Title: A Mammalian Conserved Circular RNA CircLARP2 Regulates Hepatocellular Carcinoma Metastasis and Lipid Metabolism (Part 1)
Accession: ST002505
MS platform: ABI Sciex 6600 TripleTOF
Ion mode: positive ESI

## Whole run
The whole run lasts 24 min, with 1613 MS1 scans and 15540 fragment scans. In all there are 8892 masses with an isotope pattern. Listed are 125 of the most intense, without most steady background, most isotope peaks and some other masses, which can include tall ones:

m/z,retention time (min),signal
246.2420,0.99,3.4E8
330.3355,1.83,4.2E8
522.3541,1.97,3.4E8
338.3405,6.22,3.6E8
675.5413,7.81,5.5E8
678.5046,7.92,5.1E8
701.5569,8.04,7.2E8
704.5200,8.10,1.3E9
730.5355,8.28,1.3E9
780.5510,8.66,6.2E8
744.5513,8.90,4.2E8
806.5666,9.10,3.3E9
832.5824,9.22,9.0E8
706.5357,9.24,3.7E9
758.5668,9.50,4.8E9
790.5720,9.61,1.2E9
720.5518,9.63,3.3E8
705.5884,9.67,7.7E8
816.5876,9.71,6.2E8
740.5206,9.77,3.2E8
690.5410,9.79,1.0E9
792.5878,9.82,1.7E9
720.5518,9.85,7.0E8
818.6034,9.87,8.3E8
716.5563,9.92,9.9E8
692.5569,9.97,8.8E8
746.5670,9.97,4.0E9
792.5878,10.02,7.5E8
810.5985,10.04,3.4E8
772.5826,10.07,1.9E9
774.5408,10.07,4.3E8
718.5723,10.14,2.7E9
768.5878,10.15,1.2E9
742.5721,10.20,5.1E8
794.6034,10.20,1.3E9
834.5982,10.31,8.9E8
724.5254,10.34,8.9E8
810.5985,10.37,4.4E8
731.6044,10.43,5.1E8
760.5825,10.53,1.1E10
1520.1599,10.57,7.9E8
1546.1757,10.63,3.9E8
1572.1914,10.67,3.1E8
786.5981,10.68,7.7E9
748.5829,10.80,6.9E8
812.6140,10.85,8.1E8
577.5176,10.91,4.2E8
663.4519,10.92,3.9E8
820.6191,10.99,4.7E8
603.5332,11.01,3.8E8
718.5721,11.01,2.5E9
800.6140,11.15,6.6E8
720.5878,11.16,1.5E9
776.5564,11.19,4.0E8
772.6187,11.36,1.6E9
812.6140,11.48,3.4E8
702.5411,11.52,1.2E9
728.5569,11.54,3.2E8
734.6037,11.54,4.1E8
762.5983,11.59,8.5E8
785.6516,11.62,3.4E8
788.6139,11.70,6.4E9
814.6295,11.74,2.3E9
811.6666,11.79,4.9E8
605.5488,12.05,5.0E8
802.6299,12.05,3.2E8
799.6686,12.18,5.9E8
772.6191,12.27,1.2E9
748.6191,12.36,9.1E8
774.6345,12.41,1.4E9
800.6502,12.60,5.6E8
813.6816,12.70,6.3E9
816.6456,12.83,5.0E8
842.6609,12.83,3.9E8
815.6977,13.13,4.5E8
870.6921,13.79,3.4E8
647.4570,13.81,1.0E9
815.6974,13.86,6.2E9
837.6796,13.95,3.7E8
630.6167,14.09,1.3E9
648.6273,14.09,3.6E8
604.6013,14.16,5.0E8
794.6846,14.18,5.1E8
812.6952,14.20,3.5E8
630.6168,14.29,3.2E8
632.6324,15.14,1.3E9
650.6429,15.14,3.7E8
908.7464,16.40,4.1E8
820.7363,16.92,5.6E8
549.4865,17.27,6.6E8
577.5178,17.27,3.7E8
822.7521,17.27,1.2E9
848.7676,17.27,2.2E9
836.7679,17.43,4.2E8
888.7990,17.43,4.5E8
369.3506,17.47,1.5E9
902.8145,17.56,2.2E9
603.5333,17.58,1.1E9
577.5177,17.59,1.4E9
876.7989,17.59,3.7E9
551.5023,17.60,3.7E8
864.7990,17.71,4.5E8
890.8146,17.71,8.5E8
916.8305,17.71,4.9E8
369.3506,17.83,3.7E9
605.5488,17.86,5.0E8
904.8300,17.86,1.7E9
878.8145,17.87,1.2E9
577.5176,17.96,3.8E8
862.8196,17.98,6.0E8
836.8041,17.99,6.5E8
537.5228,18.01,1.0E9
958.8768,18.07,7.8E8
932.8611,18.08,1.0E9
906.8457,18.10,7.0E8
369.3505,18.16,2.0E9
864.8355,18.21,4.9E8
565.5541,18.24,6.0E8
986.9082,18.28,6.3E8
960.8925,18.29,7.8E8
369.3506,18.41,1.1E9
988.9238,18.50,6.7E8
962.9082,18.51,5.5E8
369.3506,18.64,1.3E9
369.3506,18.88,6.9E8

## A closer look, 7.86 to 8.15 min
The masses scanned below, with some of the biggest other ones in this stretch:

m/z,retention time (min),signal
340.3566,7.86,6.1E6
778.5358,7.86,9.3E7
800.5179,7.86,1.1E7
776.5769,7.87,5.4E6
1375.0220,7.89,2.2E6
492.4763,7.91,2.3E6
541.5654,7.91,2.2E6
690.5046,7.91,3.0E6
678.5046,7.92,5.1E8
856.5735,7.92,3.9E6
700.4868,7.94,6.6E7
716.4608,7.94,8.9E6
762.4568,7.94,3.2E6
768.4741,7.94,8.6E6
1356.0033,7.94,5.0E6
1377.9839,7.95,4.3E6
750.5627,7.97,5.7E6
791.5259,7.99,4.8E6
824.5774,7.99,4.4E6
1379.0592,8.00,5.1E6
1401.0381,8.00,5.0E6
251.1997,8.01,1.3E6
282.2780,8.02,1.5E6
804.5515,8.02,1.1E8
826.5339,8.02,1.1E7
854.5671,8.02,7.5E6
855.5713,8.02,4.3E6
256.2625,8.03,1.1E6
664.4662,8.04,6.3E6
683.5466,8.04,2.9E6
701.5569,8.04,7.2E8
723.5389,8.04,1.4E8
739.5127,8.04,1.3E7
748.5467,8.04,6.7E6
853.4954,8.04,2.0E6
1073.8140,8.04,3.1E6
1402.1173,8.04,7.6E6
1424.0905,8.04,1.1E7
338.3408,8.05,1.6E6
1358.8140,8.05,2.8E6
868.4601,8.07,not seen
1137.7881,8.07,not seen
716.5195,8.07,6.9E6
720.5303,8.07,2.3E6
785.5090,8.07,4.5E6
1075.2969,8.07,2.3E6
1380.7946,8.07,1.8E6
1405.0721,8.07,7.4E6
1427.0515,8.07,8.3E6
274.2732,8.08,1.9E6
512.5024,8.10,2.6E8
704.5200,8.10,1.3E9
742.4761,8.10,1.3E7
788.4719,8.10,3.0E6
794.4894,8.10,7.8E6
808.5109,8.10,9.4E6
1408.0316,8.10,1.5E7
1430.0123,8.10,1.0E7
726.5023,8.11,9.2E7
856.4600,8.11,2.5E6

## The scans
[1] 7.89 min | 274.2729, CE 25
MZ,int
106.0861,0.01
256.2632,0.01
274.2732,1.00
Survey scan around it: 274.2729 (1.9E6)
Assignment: Composition C16H36NO2+; not identified further. A better scan would help confirm this.
Assigned peaks:
  106.0861: C4H12NO2+
  256.2632: C16H34NO+
  274.2732: C16H36NO2+ (precursor)

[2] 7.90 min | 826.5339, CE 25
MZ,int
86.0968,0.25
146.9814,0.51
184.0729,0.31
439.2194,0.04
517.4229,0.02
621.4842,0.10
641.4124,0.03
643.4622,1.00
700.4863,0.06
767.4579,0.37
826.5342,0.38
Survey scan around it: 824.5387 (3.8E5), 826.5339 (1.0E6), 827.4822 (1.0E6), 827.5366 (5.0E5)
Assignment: Ion C46H78NNaO8P+, likely [M+Na]+ of C46H78NO8P; structure open. Likely class: Glycerophospholipids.
Assigned peaks:
  86.0968: C5H12N+
  146.9814: C2H5NaO4P+
  700.4863: C45H67NO3P+
  826.5342: C46H78NNaO8P+ (precursor)

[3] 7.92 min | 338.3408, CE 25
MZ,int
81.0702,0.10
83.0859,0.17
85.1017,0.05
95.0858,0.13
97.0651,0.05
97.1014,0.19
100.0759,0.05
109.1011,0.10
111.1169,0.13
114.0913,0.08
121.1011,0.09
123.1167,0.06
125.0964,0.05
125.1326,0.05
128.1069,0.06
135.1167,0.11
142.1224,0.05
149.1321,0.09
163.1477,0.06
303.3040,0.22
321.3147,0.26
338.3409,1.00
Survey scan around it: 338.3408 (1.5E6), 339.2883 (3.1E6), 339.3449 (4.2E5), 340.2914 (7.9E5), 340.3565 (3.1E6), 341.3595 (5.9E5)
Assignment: Ion C22H44NO+, likely [M+H]+ of C22H43NO; structure open. Likely class: Fatty Acyls.
Assigned peaks:
  81.0702: C6H9+
  83.0859: C6H11+
  85.1017: C6H13+
  95.0858: C7H11+
  97.0651: C6H9O+
  97.1014: C7H13+
  100.0759: C5H10NO+
  109.1011: C8H13+
  111.1169: C8H15+
  114.0913: C6H12NO+
  121.1011: C9H13+
  123.1167: C9H15+
  125.0964: C8H13O+
  125.1326: C9H17+
  128.1069: C7H14NO+
  135.1167: C10H15+
  142.1224: C8H16NO+
  149.1321: C11H17+
  163.1477: C12H19+
  303.3040: C22H39+
  321.3147: C22H41O+
  338.3409: C22H44NO+ (precursor)

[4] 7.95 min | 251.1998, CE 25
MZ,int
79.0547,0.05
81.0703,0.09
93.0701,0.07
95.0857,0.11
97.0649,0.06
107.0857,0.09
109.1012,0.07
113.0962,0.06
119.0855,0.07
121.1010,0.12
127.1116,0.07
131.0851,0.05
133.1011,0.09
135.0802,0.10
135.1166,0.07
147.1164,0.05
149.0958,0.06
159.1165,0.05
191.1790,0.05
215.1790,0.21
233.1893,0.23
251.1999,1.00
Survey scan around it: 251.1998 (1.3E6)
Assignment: Composition C16H27O2+; not identified further.
Assigned peaks:
  79.0547: C6H7+
  81.0703: C6H9+
  93.0701: C7H9+
  95.0857: C7H11+
  97.0649: C6H9O+
  107.0857: C8H11+
  109.1012: C8H13+
  113.0962: C7H13O+
  119.0855: C9H11+
  121.1010: C9H13+
  127.1116: C8H15O+
  131.0851: C10H11+
  133.1011: C10H13+
  135.0802: C9H11O+
  135.1166: C10H15+
  147.1164: C11H15+
  149.0958: C10H13O+
  191.1790: C14H23+
  215.1790: C16H23+
  233.1893: C16H25O+
  251.1999: C16H27O2+ (precursor)

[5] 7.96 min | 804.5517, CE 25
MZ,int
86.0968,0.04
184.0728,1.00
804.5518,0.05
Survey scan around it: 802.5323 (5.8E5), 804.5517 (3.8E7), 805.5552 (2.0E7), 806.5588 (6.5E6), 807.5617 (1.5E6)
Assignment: Elutes with scan 2, and the two masses fit one molecule, C46H78NO8P, as [M+Na]+ there and [M+H]+ here. Lipid PC 38:7 (C46H78NO8P, [M+H]+); chains and positions are not fixed.
Assigned peaks:
  184.0728: C5H15NO4P+
  804.5518: C46H79NO8P+ (precursor)

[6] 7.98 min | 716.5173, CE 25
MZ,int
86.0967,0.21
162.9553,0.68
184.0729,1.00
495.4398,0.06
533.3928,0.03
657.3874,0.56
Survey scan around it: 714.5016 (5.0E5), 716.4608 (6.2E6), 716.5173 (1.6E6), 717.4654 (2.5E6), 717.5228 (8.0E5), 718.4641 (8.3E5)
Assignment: Best ion formula, uncertain: C39H75NO8P+. The spectrum may be mixed.

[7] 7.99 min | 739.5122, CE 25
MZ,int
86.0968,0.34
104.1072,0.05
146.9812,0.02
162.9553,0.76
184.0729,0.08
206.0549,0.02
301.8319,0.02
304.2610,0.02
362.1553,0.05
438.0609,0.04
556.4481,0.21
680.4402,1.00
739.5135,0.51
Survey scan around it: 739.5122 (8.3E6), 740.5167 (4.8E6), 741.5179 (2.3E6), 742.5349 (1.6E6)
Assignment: A weak lead: SM 34:2;O2, C39H77N2O6P, [M+K]+. This ion alone may not settle the call.
Assigned peaks:
  86.0968: C5H12N+
  104.1072: C5H14NO+
  162.9553: C2H5KO4P+
  680.4402: C36H68KNO6P+
  739.5135: C39H77KN2O6P+ (precursor)

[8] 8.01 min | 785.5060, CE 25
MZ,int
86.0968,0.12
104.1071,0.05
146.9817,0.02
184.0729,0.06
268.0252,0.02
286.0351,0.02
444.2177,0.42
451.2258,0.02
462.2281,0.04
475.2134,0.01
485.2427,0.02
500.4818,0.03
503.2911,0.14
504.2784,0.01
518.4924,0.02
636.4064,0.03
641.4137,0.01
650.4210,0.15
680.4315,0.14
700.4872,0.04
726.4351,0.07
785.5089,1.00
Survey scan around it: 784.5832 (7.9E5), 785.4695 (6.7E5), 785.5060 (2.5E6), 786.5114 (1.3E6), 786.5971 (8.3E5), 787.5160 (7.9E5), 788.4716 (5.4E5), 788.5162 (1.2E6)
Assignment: Precursor loses C3H9N to 726.4351. Low-mass fragments fit 104.1071 C5H14NO+, 86.0968 C5H12N+.

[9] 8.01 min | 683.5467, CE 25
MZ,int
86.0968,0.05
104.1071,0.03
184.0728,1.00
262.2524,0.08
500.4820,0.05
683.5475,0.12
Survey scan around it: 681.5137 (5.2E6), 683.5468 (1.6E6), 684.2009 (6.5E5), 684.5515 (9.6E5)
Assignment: Ion C39H76N2O5P+, likely [M+H-H2O]+ of C39H77N2O6P; structure open.
Assigned peaks:
  86.0968: C5H12N+
  184.0728: C5H15NO4P+
  262.2524: C18H32N+
  500.4820: C34H62NO+
  683.5475: C39H76N2O5P+ (precursor)

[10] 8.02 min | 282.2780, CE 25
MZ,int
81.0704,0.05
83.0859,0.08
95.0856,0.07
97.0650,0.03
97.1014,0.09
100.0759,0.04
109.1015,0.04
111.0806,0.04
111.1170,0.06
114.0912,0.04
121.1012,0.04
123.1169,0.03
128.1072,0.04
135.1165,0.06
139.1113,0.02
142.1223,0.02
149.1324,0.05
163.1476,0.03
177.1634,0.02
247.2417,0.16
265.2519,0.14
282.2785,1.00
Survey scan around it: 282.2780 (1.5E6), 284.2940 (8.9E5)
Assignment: Composition C18H36NO+; not identified further. Likely class: Fatty Acyls. Possibly formed in the source.
Assigned peaks:
  81.0704: C6H9+
  83.0859: C6H11+
  95.0856: C7H11+
  97.0650: C6H9O+
  97.1014: C7H13+
  100.0759: C5H10NO+
  109.1015: C8H13+
  111.0806: C7H11O+
  111.1170: C8H15+
  114.0912: C6H12NO+
  121.1012: C9H13+
  123.1169: C9H15+
  128.1072: C7H14NO+
  135.1165: C10H15+
  139.1113: C9H15O+
  142.1223: C8H16NO+
  149.1324: C11H17+
  247.2417: C18H31+
  265.2519: C18H33O+
  282.2785: C18H36NO+ (precursor)

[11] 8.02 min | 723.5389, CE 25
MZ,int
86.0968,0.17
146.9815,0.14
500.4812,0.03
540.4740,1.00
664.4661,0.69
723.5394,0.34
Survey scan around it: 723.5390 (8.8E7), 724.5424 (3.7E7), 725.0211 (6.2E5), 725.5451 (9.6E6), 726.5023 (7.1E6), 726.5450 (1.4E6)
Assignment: Appears at about the same time as scan 7, and together they fit one molecule, C39H77N2O6P, as [M+K]+ there and [M+Na]+ here. Lipid SM 34:2;O2 (C39H77N2O6P, [M+Na]+); chains and positions are not fixed.
Assigned peaks:
  86.0968: C5H12N+
  146.9815: C2H5NaO4P+
  540.4740: C34H63NNaO2+
  664.4661: C36H68NNaO6P+
  723.5394: C39H77N2NaO6P+ (precursor)

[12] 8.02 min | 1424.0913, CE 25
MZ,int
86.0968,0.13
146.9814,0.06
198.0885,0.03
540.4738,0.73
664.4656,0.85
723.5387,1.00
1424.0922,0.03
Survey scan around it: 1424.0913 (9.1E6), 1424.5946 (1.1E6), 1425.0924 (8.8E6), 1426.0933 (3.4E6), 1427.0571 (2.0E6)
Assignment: Comes out with scan 11, and the two masses fit one molecule, C39H77N2O6P, as [M+Na]+ there and [2M+Na]+ here. That would make the ion C78H154N4NaO12P2+.

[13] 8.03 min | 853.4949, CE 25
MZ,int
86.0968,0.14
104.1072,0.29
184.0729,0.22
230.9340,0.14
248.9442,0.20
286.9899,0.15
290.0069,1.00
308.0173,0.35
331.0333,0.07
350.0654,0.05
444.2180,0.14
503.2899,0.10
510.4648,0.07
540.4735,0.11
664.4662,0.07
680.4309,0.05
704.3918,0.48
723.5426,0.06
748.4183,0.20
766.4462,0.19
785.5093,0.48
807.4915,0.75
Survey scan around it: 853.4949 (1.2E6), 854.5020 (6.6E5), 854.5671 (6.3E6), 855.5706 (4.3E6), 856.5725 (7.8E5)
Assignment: Precursor loses CH2O2 to 807.4915. Low-mass fragments fit 104.1072 C5H14NO+, 86.0968 C5H12N+. Commonly read as 104.1072 (choline), though other structures fit.

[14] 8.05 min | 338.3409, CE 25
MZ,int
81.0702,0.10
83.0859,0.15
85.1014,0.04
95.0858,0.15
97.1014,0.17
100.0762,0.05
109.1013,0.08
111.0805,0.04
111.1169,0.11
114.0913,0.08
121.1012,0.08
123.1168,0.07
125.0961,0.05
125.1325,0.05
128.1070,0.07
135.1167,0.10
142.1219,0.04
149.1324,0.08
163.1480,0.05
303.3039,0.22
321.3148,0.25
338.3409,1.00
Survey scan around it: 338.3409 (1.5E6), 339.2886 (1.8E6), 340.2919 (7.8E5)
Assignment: Ion C22H44NO+, likely [M+H]+ of C22H43NO; structure open. Likely class: Fatty Acyls.
Assigned peaks:
  81.0702: C6H9+
  83.0859: C6H11+
  85.1014: C6H13+
  95.0858: C7H11+
  97.1014: C7H13+
  100.0762: C5H10NO+
  109.1013: C8H13+
  111.0805: C7H11O+
  111.1169: C8H15+
  114.0913: C6H12NO+
  121.1012: C9H13+
  123.1168: C9H15+
  125.0961: C8H13O+
  125.1325: C9H17+
  128.1070: C7H14NO+
  135.1167: C10H15+
  142.1219: C8H16NO+
  149.1324: C11H17+
  163.1480: C12H19+
  303.3039: C22H39+
  321.3148: C22H41O+
  338.3409: C22H44NO+ (precursor)

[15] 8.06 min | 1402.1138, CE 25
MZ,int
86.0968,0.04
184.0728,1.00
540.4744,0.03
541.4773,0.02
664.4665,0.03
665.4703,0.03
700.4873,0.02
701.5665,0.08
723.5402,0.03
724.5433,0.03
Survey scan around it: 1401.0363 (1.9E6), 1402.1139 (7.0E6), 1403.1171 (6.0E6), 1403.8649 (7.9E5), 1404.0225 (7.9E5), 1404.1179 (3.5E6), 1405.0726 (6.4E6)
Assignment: Likely the lipid SM 34:2;O2 (C39H77N2O6P, [2M+H]+). This ion alone may not settle the call.
Assigned peaks:
  86.0968: C5H12N+
  184.0728: C5H15NO4P+

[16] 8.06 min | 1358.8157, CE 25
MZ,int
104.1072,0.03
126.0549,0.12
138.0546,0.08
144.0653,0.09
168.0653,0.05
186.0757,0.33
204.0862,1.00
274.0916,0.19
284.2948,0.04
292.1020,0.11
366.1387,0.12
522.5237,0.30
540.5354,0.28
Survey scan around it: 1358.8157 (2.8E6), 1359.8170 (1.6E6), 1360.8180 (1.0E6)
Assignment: Tentatively GM2 d18:0/16:0, CCCCCCCCCCCCCCCC(=O)NC(COC1OC(CO)C(OC2OC(CO)C(OC3OC(CO)C(O)C(O)C3NC(C)=O)C(OC3(C(=O)O)CC(O)C(NC(C)=O)C(C(O)C(O)CO)O3)C2O)C(O)C1O)C(O)CCCCCCCCCCCCCCC or a related isomer (C65H119N3O26, [M+H]+).
Assigned peaks:
  126.0549: C6H8NO2+
  138.0546: C7H8NO2+
  144.0653: C6H10NO3+
  168.0653: C8H10NO3+
  186.0757: C8H12NO4+
  204.0862: C8H14NO5+
  274.0916: C11H16NO7+
  284.2948: C18H38NO+
  292.1020: C11H18NO8+
  366.1387: C14H24NO10+
Structure candidates for C65H119N3O26 [M+H]+, most likely first:
  15% GM2 d18:0/16:0, CCCCCCCCCCCCCCCC(=O)NC(COC1OC(CO)C(OC2OC(CO)C(OC3OC(CO)C(O)C(O)C3NC(C)=O)C(OC3(C(=O)O)CC(O)C(NC(C)=O)C(C(O)C(O)CO)O3)C2O)C(O)C1O)C(O)CCCCCCCCCCCCCCC
  85% not listed

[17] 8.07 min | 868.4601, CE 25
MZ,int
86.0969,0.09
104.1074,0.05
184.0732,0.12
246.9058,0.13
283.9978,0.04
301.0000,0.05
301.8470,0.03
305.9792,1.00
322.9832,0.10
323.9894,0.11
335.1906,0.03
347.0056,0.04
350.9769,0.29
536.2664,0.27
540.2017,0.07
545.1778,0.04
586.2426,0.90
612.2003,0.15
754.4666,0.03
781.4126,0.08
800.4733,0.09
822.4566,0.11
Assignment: Precursor loses CH2O2 to 822.4566. Low-mass fragments fit 104.1074 C5H14NO+, 86.0969 C5H12N+.

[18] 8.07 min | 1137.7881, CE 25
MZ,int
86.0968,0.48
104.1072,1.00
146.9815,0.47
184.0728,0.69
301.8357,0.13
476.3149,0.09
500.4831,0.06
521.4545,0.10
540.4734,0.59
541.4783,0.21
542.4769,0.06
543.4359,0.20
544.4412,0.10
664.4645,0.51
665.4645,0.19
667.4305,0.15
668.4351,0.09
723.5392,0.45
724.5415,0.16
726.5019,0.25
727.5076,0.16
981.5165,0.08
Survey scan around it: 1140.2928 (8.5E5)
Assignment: Low-mass fragments fit 104.1072 C5H14NO+, 86.0968 C5H12N+. Commonly read as 104.1072 (choline), though other structures fit.

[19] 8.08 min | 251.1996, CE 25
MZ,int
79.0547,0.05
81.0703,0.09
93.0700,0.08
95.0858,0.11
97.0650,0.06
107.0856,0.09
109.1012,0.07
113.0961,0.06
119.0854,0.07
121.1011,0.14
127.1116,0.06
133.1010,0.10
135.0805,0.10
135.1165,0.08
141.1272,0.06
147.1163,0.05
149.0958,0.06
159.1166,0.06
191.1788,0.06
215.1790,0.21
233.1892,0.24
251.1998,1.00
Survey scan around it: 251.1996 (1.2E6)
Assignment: Composition C16H27O2+; not identified further.
Assigned peaks:
  79.0547: C6H7+
  81.0703: C6H9+
  93.0700: C7H9+
  95.0858: C7H11+
  97.0650: C6H9O+
  107.0856: C8H11+
  109.1012: C8H13+
  113.0961: C7H13O+
  119.0854: C9H11+
  121.1011: C9H13+
  127.1116: C8H15O+
  133.1010: C10H13+
  135.0805: C9H11O+
  135.1165: C10H15+
  141.1272: C9H17O+
  147.1163: C11H15+
  149.0958: C10H13O+
  191.1788: C14H23+
  215.1790: C16H23+
  233.1892: C16H25O+
  251.1998: C16H27O2+ (precursor)

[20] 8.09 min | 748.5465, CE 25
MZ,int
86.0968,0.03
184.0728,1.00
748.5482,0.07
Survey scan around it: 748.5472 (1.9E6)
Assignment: Likely the lipid PC 32:1;O (C40H78NO9P, [M+H]+).
Assigned peaks:
  184.0728: C5H15NO4P+
  748.5482: C40H79NO9P+ (precursor)

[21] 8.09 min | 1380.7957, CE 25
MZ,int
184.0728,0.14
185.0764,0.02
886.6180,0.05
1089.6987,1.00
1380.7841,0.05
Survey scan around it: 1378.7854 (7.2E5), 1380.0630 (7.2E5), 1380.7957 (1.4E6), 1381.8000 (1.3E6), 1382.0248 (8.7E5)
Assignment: Appears at about the same time as scan 16, and together they fit one molecule, C65H119N3O26, as [M+H]+ there and [M+Na]+ here. So this ion is probably C65H119N3NaO26+.

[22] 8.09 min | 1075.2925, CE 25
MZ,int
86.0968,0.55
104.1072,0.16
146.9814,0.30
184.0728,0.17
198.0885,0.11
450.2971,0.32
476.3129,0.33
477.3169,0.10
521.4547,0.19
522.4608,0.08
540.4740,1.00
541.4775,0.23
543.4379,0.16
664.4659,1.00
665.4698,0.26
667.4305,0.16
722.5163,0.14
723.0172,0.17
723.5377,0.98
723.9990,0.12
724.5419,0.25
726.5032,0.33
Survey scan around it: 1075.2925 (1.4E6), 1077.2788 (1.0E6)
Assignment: Low-mass fragments fit 104.1072 C5H14NO+, 86.0968 C5H12N+. Commonly read as 104.1072 (choline), though other structures fit.

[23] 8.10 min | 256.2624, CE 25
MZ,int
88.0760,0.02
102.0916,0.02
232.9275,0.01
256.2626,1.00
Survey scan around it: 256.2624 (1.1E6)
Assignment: Ion C16H34NO+, likely [M+H]+ of C16H33NO; structure open.
Assigned peaks:
  88.0760: C4H10NO+
  102.0916: C5H12NO+
  256.2626: C16H34NO+ (precursor)
Structure candidates for C16H33NO [M+H]+, most likely first:
  34% Palmitamide, CCCCCCCCCCCCCCCC(N)=O
  9% N-tetradecylacetamide, CCCCCCCCCCCCCCNC(C)=O
  57% not listed

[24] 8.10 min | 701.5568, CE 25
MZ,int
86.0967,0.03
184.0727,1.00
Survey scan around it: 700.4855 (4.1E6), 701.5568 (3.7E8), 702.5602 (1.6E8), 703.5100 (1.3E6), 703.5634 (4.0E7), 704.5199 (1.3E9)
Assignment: Comes out with scan 11, and the two masses fit one molecule, C39H77N2O6P, as [M+Na]+ there and [M+H]+ here. That would make the ion C39H78N2O6P+.
Assigned peaks:
  184.0727: C5H15NO4P+

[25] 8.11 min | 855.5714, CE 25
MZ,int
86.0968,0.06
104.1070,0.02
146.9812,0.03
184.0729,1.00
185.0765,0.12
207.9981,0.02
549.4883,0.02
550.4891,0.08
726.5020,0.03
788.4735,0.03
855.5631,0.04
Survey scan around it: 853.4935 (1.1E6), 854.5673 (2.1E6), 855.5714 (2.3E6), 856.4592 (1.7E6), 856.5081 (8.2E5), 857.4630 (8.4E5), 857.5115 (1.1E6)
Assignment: Likely the lipid PC 42:10 (C50H80NO8P, [M+H]+). What was isolated is the M+1 isotope of that ion.

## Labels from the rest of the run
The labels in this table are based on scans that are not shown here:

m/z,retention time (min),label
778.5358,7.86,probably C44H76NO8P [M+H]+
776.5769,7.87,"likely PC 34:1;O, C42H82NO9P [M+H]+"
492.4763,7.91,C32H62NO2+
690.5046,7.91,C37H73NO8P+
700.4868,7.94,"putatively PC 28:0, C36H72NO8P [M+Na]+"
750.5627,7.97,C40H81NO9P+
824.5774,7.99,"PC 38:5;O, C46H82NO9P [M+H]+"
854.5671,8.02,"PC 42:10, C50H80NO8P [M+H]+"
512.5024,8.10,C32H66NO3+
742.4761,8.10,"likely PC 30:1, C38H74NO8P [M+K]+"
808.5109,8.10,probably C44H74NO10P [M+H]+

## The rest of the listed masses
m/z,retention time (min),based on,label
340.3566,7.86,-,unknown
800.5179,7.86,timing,probably [M+Na]+ of the molecule that gives 778.5358 (C44H76NO8P)
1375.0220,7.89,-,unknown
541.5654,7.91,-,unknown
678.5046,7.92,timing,probably [M+H]+ of the molecule that gives 700.4868 (putatively PC 28:0)
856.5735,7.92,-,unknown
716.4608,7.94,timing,probably [M+K]+ of the molecule that gives 700.4868 (putatively PC 28:0)
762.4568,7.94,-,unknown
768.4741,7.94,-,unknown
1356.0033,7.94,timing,probably [2M+H]+ of the molecule that gives 700.4868 (putatively PC 28:0)
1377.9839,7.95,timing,probably [2M+Na]+ of the molecule that gives 700.4868 (putatively PC 28:0)
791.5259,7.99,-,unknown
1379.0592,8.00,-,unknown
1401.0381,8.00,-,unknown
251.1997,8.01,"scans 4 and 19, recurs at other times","C16H27O2+ (perhaps background, or a peak's tail)"
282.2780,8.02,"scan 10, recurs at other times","C18H36NO+ (perhaps background, or a peak's tail)"
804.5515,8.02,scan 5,"PC 38:7, C46H78NO8P [M+H]+"
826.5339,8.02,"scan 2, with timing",probably [M+Na]+ of the molecule that gives 804.5515 (PC 38:7)
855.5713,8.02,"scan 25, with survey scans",probably an isotope peak of 854.5671
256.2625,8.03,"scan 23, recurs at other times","probably C16H33NO [M+H]+ (perhaps background, or a peak's tail)"
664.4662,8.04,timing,probably an in-source fragment of the molecule that gives 723.5389 (SM 34:2;O2)
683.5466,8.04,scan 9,probably C39H77N2O6P [M+H-H2O]+
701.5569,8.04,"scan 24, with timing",probably [M+H]+ of the molecule that gives 723.5389 (SM 34:2;O2)
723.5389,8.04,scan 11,"SM 34:2;O2, C39H77N2O6P [M+Na]+"
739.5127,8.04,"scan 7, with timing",probably [M+K]+ of the molecule that gives 723.5389 (SM 34:2;O2)
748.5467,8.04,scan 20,"likely PC 32:1;O, C40H78NO9P [M+H]+"
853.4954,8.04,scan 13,unknown
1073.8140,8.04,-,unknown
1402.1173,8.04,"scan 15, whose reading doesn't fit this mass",unknown
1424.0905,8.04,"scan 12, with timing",probably [2M+Na]+ of the molecule that gives 723.5389 (SM 34:2;O2)
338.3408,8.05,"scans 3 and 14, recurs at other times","probably C22H43NO [M+H]+ (perhaps background, or a peak's tail)"
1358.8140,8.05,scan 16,"tentatively GM2 d18:0/16:0 or an isomer, C65H119N3O26 [M+H]+"
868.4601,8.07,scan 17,unknown
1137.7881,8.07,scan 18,unknown
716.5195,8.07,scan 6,tentatively C39H75NO8P+ (the spectrum may be mixed)
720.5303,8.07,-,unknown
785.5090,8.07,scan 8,unknown
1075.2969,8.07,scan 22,unknown
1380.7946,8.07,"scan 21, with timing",probably [M+Na]+ of the molecule that gives 1358.8140 (tentatively GM2 d18:0/16:0 or an isomer)
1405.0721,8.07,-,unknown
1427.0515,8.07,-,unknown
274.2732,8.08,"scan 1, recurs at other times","probably C16H36NO2+ (perhaps background, or a peak's tail)"
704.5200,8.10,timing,probably [M+H]+ of the molecule that gives 742.4761 (likely PC 30:1)
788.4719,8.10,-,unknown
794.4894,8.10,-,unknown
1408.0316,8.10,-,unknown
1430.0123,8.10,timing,probably [2M+Na]+ of the molecule that gives 742.4761 (likely PC 30:1)
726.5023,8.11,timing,probably [M+Na]+ of the molecule that gives 742.4761 (likely PC 30:1)
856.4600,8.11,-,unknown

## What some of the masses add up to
- At 7.86 min, 2 masses probably come from one molecule, C44H76NO8P: 778.5358 [M+H]+ and 800.5179 [M+Na]+.
- At 7.94 min, 5 masses probably come from one molecule, putatively PC 28:0 (C36H72NO8P): 700.4868 [M+Na]+, 678.5046 [M+H]+, 716.4608 [M+K]+, 1356.0033 [2M+H]+ and 1377.9839 [2M+Na]+.
- At 8.02 min, 2 masses probably come from one molecule, PC 38:7 (C46H78NO8P): 804.5515 [M+H]+ and 826.5339 [M+Na]+.
- At 8.04 min, 5 masses probably come from one molecule, SM 34:2;O2 (C39H77N2O6P): 723.5389 [M+Na]+, 701.5569 [M+H]+, 739.5127 [M+K]+, 1424.0905 [2M+Na]+ and 664.4662 fragment.
- At 8.05 min, 2 masses probably come from one molecule, tentatively GM2 d18:0/16:0 or an isomer (C65H119N3O26): 1358.8140 [M+H]+ and 1380.7946 [M+Na]+.
- At 8.10 min, 4 masses probably come from one molecule, likely PC 30:1 (C38H74NO8P): 742.4761 [M+K]+, 704.5200 [M+H]+, 726.5023 [M+Na]+ and 1430.0123 [2M+Na]+.